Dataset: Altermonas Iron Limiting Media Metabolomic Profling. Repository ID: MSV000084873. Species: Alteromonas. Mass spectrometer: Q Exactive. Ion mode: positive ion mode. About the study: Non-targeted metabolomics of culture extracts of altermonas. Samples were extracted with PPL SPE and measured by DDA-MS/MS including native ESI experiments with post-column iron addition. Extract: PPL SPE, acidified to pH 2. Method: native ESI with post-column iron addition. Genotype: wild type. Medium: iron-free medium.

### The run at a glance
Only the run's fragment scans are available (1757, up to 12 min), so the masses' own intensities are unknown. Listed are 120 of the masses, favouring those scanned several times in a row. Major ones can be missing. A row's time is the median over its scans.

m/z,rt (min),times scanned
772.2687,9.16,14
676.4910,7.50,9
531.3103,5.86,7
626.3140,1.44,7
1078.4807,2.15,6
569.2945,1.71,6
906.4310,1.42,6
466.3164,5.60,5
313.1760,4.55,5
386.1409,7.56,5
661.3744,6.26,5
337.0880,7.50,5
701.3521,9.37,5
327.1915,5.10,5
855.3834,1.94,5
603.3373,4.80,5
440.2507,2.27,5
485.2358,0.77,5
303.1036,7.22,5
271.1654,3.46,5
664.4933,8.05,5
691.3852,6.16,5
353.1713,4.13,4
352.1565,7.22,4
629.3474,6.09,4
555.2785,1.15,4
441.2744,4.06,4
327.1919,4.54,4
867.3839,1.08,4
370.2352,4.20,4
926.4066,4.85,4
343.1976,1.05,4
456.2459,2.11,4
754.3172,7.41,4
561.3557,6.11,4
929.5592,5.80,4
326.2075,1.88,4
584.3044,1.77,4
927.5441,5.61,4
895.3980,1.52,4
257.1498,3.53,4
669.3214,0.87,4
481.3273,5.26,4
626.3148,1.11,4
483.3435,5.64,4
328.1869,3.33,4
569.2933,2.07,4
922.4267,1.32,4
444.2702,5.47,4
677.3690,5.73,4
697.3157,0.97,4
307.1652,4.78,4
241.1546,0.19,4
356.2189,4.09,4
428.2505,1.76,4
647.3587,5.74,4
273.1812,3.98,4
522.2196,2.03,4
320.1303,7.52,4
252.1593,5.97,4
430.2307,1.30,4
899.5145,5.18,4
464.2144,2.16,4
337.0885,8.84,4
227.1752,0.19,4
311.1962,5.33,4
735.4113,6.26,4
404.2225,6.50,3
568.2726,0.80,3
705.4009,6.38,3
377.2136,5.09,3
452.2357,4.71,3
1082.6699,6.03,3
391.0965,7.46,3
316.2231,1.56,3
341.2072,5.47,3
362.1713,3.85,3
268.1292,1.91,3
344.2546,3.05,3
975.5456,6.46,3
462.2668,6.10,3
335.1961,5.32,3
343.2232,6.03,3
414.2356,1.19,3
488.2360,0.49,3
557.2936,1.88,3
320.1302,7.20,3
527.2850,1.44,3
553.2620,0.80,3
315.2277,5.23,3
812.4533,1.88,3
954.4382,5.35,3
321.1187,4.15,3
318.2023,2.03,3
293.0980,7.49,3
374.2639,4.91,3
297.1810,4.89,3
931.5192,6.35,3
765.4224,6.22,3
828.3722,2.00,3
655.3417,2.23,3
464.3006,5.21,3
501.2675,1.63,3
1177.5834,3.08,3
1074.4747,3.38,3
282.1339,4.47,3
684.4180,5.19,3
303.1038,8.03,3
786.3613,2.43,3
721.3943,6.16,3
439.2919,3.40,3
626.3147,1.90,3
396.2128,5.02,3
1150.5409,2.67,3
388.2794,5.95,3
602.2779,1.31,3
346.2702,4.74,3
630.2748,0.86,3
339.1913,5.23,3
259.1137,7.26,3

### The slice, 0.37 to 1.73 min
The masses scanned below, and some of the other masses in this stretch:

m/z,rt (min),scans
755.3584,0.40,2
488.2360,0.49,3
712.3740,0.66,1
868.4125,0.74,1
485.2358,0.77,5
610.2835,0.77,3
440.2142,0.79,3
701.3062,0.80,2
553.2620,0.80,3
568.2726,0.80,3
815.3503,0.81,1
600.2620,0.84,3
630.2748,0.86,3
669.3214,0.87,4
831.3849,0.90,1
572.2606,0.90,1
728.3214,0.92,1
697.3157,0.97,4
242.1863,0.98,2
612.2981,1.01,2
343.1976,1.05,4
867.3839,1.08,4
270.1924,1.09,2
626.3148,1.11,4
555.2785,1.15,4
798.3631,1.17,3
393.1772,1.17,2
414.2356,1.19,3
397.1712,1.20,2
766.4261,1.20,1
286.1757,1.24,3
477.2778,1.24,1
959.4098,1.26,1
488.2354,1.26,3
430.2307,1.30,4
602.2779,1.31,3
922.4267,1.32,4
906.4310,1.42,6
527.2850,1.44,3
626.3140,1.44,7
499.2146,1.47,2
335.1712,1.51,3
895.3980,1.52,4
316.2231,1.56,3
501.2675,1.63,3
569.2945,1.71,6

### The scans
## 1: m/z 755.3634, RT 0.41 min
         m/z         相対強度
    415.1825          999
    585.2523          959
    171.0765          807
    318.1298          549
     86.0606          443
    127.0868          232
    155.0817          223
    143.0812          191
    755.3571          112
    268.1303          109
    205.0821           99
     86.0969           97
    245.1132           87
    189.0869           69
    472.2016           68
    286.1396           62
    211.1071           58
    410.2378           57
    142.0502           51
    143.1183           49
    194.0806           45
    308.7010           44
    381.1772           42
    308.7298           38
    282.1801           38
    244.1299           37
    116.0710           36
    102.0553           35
Small ions: 171.0765 C7H11N2O3+, 155.0817 C7H11N2O2+, 143.0812 C6H11N2O2+, 142.0502 C6H8NO3+, 127.0868 C6H11N2O+, 86.0969 C5H12N+, 86.0606 C4H8NO+.

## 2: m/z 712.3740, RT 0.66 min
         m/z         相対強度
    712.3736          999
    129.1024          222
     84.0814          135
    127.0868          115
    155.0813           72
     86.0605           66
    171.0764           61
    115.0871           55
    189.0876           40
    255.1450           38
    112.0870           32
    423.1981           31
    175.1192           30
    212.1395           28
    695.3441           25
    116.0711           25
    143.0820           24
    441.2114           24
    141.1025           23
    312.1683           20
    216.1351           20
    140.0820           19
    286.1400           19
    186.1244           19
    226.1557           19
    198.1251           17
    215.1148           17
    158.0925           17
Small ions: 171.0764 C7H11N2O3+, 141.1025 C7H13N2O+, 129.1024 C6H13N2O+, 127.0868 C6H11N2O+, 116.0711 C5H10NO2+, 115.0871 C5H11N2O+, 112.0870 C5H10N3+, 86.0605 C4H8NO+, 84.0814 C5H10N+. Candidate ion formulas, none certain: C28H54N7O14+, score 0.09.

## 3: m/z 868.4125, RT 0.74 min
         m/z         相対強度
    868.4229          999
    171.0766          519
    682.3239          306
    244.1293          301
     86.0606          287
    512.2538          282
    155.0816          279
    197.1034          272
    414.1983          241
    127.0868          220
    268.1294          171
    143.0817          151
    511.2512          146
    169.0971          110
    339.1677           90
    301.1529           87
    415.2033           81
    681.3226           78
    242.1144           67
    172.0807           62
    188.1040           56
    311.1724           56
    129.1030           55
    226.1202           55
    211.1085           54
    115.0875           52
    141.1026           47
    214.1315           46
Small ions: 171.0766 C7H11N2O3+, 155.0816 C7H11N2O2+, 143.0817 C6H11N2O2+, 141.1026 C7H13N2O+, 129.1030 C6H13N2O+, 127.0868 C6H11N2O+, 86.0606 C4H8NO+.

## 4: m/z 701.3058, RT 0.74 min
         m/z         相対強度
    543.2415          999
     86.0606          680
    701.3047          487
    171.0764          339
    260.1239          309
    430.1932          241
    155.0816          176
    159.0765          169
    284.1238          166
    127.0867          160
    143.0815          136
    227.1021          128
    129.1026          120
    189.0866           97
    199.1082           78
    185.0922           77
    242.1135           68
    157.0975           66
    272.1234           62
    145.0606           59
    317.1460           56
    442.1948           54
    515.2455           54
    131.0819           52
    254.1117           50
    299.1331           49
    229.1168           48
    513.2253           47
Small ions: 171.0764 C7H11N2O3+, 159.0765 C6H11N2O3+, 157.0975 C7H13N2O2+, 155.0816 C7H11N2O2+, 145.0606 C5H9N2O3+, 143.0815 C6H11N2O2+, 129.1026 C6H13N2O+, 127.0867 C6H11N2O+, 86.0606 C4H8NO+.

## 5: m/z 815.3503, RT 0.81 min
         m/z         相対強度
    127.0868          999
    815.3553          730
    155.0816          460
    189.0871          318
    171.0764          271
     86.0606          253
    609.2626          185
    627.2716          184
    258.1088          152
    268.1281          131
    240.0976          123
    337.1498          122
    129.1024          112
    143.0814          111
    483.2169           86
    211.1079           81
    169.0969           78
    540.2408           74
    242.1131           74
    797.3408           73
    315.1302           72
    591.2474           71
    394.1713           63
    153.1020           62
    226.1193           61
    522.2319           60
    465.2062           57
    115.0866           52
Small ions: 171.0764 C7H11N2O3+, 155.0816 C7H11N2O2+, 143.0814 C6H11N2O2+, 129.1024 C6H13N2O+, 127.0868 C6H11N2O+, 115.0866 C5H11N2O+, 86.0606 C4H8NO+.

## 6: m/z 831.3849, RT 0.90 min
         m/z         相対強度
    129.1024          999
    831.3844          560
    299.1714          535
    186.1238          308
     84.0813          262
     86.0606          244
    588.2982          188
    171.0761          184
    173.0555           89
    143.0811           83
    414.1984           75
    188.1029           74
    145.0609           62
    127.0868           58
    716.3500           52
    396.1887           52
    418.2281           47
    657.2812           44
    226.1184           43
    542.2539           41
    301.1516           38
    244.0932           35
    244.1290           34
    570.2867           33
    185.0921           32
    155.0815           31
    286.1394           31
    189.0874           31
Small ions: 173.0555 C6H9N2O4+, 171.0761 C7H11N2O3+, 145.0609 C5H9N2O3+, 143.0811 C6H11N2O2+, 129.1024 C6H13N2O+, 127.0868 C6H11N2O+, 86.0606 C4H8NO+, 84.0813 C5H10N+.

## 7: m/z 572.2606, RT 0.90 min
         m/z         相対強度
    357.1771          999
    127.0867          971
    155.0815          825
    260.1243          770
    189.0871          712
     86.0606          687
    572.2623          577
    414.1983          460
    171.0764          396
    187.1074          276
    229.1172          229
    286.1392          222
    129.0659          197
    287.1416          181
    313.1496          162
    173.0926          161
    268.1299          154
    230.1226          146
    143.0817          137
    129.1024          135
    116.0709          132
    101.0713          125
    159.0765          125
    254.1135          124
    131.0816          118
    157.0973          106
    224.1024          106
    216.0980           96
Small ions: 171.0764 C7H11N2O3+, 159.0765 C6H11N2O3+, 157.0973 C7H13N2O2+, 143.0817 C6H11N2O2+, 131.0816 C5H11N2O2+, 129.1024 C6H13N2O+, 129.0659 C5H9N2O2+, 127.0867 C6H11N2O+, 116.0709 C5H10NO2+, 101.0713 C4H9N2O+, 86.0606 C4H8NO+.

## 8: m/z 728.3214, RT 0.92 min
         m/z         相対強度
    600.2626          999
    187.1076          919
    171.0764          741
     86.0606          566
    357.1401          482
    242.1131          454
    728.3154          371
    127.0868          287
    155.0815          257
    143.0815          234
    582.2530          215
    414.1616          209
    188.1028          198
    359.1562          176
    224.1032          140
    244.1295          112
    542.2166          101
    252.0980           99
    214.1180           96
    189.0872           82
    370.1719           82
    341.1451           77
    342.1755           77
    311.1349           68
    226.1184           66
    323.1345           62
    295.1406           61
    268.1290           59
Small ions: 171.0764 C7H11N2O3+, 143.0815 C6H11N2O2+, 127.0868 C6H11N2O+, 86.0606 C4H8NO+.

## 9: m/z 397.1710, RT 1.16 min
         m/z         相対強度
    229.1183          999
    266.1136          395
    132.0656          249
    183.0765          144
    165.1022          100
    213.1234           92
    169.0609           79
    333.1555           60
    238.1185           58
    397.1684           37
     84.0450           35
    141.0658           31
Small ions: 169.0609 C7H9N2O3+, 132.0656 C5H10NO3+. Candidate ion formulas, none certain: C17H25N4O7+, score 0.28.

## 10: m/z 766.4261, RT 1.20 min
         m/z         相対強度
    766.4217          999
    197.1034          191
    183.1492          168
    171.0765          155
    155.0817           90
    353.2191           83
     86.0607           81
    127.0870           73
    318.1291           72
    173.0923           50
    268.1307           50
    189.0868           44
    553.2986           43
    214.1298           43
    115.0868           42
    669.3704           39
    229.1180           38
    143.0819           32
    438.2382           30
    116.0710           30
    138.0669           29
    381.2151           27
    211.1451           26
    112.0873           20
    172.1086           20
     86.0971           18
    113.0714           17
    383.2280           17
Small ions: 173.0923 C7H13N2O3+, 171.0765 C7H11N2O3+, 155.0817 C7H11N2O2+, 127.0870 C6H11N2O+, 116.0710 C5H10NO2+, 115.0868 C5H11N2O+, 113.0714 C5H9N2O+, 86.0971 C5H12N+, 86.0607 C4H8NO+.

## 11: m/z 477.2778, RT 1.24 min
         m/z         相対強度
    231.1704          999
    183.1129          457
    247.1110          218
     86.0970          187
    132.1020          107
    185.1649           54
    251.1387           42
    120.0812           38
Small ions: 132.1020 C6H14NO2+, 86.0970 C5H12N+. Candidate ion formulas, none certain: C26H41N2O4S+, score 0.40.

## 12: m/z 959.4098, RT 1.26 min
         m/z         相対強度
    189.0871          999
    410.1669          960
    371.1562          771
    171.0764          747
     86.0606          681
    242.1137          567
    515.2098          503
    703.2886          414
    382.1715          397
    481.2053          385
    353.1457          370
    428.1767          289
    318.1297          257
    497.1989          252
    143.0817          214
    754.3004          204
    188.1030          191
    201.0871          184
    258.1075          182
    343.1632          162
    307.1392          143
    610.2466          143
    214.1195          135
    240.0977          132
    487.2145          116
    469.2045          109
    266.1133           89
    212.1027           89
Small ions: 171.0764 C7H11N2O3+, 143.0817 C6H11N2O2+, 86.0606 C4H8NO+.

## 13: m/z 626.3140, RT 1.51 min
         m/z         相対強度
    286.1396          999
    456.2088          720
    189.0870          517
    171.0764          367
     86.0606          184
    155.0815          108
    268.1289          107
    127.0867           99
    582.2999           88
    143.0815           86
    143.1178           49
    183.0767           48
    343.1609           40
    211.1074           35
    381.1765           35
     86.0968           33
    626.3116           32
C27H44N7O10+; most likely C27H43N7O10 as [M+H]+. No structure assigned. Confidence 0.86.
Fragment ions: m/z 86.0606 C4H8NO+; m/z 127.0867 C6H11N2O+; m/z 143.0815 C6H11N2O2+; m/z 143.1178 C7H15N2O+; m/z 155.0815 C7H11N2O2+; m/z 171.0764 C7H11N2O3+; m/z 183.0767 C8H11N2O3+; m/z 189.0870 C7H13N2O4+; m/z 268.1289 C12H18N3O4+; m/z 286.1396 C12H20N3O5+; m/z 456.2088 C19H30N5O8+; m/z 626.3116 C27H44N7O10+ precursor

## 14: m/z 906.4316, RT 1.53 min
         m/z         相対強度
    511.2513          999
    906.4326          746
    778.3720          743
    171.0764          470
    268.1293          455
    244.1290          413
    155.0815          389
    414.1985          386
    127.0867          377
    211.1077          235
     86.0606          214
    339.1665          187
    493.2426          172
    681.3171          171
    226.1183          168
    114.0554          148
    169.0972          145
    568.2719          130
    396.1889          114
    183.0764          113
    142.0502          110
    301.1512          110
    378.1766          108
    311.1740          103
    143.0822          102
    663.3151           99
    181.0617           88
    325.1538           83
Tentative composition C39H60N11O14+. Confidence 0.52.
Fragment ions: m/z 86.0606 C4H8NO+; m/z 114.0554 C5H8NO2+; m/z 127.0867 C6H11N2O+; m/z 142.0502 C6H8NO3+; m/z 143.0822 C6H11N2O2+; m/z 155.0815 C7H11N2O2+; m/z 169.0972 C8H13N2O2+; m/z 171.0764 C7H11N2O3+; m/z 181.0617 C8H9N2O3+; m/z 183.0764 C8H11N2O3+; m/z 211.1077 C10H15N2O3+; m/z 226.1183 C10H16N3O3+; m/z 244.1290 C10H18N3O4+; m/z 906.4326 C39H60N11O14+ precursor

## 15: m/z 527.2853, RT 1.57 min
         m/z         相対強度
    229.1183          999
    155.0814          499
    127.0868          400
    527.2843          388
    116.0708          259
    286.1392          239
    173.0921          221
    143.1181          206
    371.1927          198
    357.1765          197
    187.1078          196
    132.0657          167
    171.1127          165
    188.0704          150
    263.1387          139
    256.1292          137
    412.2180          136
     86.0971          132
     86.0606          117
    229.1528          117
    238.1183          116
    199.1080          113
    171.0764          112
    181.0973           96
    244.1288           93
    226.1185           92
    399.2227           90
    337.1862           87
Tentative composition C23H39N6O8+. Confidence 0.51.
Fragment ions: m/z 86.0606 C4H8NO+; m/z 86.0971 C5H12N+; m/z 116.0708 C5H10NO2+; m/z 127.0868 C6H11N2O+; m/z 132.0657 C5H10NO3+; m/z 143.1181 C7H15N2O+; m/z 155.0814 C7H11N2O2+; m/z 171.0764 C7H11N2O3+; m/z 171.1127 C8H15N2O2+; m/z 173.0921 C7H13N2O3+; m/z 181.0973 C9H13N2O2+; m/z 187.1078 C8H15N2O3+; m/z 188.0704 C11H10NO2+; m/z 199.1080 C9H15N2O3+; m/z 226.1185 C10H16N3O3+; m/z 229.1183 C10H17N2O4+; m/z 238.1183 C11H16N3O3+; m/z 244.1288 C10H18N3O4+; m/z 256.1292 C11H18N3O4+; m/z 263.1387 C14H19N2O3+; m/z 286.1392 C12H20N3O5+; m/z 357.1765 C15H25N4O6+; m/z 371.1927 C16H27N4O6+; m/z 399.2227 C18H31N4O6+; m/z 412.2180 C18H30N5O6+; m/z 527.2843 C23H39N6O8+ precursor

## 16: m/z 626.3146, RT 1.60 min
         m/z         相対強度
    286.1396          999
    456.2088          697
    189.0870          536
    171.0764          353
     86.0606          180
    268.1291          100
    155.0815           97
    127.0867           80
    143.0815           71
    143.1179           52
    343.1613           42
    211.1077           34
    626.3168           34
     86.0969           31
C27H44N7O10+; most likely C27H43N7O10 as [M+H]+. No structure assigned. Confidence 0.86.
Fragment ions: m/z 86.0606 C4H8NO+; m/z 127.0867 C6H11N2O+; m/z 143.0815 C6H11N2O2+; m/z 143.1179 C7H15N2O+; m/z 155.0815 C7H11N2O2+; m/z 171.0764 C7H11N2O3+; m/z 189.0870 C7H13N2O4+; m/z 268.1291 C12H18N3O4+; m/z 286.1396 C12H20N3O5+; m/z 456.2088 C19H30N5O8+; m/z 626.3168 C27H44N7O10+ precursor

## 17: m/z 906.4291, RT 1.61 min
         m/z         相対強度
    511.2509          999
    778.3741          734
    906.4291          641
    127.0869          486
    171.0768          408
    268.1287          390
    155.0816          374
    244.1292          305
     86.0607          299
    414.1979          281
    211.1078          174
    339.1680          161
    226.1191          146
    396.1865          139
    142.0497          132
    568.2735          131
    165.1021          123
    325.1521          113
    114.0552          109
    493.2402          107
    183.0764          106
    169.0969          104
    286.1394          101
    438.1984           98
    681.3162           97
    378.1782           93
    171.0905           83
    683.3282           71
Tentative composition C39H60N11O14+. Confidence 0.52.
Fragment ions: m/z 86.0607 C4H8NO+; m/z 114.0552 C5H8NO2+; m/z 127.0869 C6H11N2O+; m/z 142.0497 C6H8NO3+; m/z 155.0816 C7H11N2O2+; m/z 165.1021 C9H13N2O+; m/z 169.0969 C8H13N2O2+; m/z 171.0768 C7H11N2O3+; m/z 183.0764 C8H11N2O3+; m/z 211.1078 C10H15N2O3+; m/z 226.1191 C10H16N3O3+; m/z 244.1292 C10H18N3O4+; m/z 268.1287 C12H18N3O4+; m/z 286.1394 C12H20N3O5+; m/z 906.4291 C39H60N11O14+ precursor

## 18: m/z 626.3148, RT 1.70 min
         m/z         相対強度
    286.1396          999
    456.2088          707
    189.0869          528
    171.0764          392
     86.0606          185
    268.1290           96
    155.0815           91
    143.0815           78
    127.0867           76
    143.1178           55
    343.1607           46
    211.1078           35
Tentative composition C27H44N7O10+. Confidence 0.66.
Fragment ions: m/z 86.0606 C4H8NO+; m/z 127.0867 C6H11N2O+; m/z 143.0815 C6H11N2O2+; m/z 143.1178 C7H15N2O+; m/z 155.0815 C7H11N2O2+; m/z 171.0764 C7H11N2O3+; m/z 189.0869 C7H13N2O4+; m/z 268.1290 C12H18N3O4+; m/z 286.1396 C12H20N3O5+; m/z 456.2088 C19H30N5O8+

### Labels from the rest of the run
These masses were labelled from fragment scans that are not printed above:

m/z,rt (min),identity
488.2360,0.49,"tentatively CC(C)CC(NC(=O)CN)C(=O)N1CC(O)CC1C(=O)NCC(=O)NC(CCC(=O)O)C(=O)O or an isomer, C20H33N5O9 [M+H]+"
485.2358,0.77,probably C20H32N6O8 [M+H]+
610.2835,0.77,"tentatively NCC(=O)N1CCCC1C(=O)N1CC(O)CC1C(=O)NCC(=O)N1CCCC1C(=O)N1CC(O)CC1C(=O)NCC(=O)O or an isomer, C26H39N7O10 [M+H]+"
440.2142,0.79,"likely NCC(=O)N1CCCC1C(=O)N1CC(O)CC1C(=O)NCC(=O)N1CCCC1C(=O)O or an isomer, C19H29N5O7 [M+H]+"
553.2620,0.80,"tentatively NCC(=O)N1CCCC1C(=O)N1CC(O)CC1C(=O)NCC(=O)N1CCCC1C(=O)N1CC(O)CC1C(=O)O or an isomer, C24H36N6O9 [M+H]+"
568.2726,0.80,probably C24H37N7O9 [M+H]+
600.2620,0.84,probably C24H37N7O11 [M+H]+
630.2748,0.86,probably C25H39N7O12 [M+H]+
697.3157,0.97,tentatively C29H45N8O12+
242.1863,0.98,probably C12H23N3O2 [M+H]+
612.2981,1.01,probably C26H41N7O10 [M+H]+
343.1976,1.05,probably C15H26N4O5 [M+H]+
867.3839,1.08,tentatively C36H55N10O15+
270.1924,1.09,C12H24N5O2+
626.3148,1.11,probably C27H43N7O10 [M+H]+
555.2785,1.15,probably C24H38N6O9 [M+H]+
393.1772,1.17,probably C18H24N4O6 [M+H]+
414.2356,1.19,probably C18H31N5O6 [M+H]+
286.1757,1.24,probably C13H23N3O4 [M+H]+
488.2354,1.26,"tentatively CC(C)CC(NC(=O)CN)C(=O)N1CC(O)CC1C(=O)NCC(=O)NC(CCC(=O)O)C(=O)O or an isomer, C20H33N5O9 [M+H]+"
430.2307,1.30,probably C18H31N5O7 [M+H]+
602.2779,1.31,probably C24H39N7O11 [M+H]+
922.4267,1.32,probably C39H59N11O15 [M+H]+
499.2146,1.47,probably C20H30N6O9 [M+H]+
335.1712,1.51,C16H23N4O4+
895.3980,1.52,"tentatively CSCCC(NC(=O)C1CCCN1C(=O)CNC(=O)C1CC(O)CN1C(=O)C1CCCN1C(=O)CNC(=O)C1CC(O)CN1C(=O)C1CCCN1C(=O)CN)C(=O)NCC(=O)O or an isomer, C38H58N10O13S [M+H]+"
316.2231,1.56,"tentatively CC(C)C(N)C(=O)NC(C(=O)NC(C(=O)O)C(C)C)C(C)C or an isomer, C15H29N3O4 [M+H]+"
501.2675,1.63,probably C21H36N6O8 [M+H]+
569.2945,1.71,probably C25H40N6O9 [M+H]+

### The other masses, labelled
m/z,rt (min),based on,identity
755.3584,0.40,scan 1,not assigned
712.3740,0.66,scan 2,not assigned
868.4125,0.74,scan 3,not assigned
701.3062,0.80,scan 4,not assigned
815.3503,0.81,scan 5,not assigned
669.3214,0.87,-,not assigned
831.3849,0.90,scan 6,not assigned
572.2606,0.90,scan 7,not assigned
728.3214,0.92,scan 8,not assigned
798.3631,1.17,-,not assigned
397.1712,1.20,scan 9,not assigned
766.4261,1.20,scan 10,not assigned
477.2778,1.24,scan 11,not assigned
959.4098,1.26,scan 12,not assigned
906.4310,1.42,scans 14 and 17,tentatively C39H60N11O14+
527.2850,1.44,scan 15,tentatively C23H39N6O8+
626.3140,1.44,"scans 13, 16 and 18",probably C27H43N7O10 [M+H]+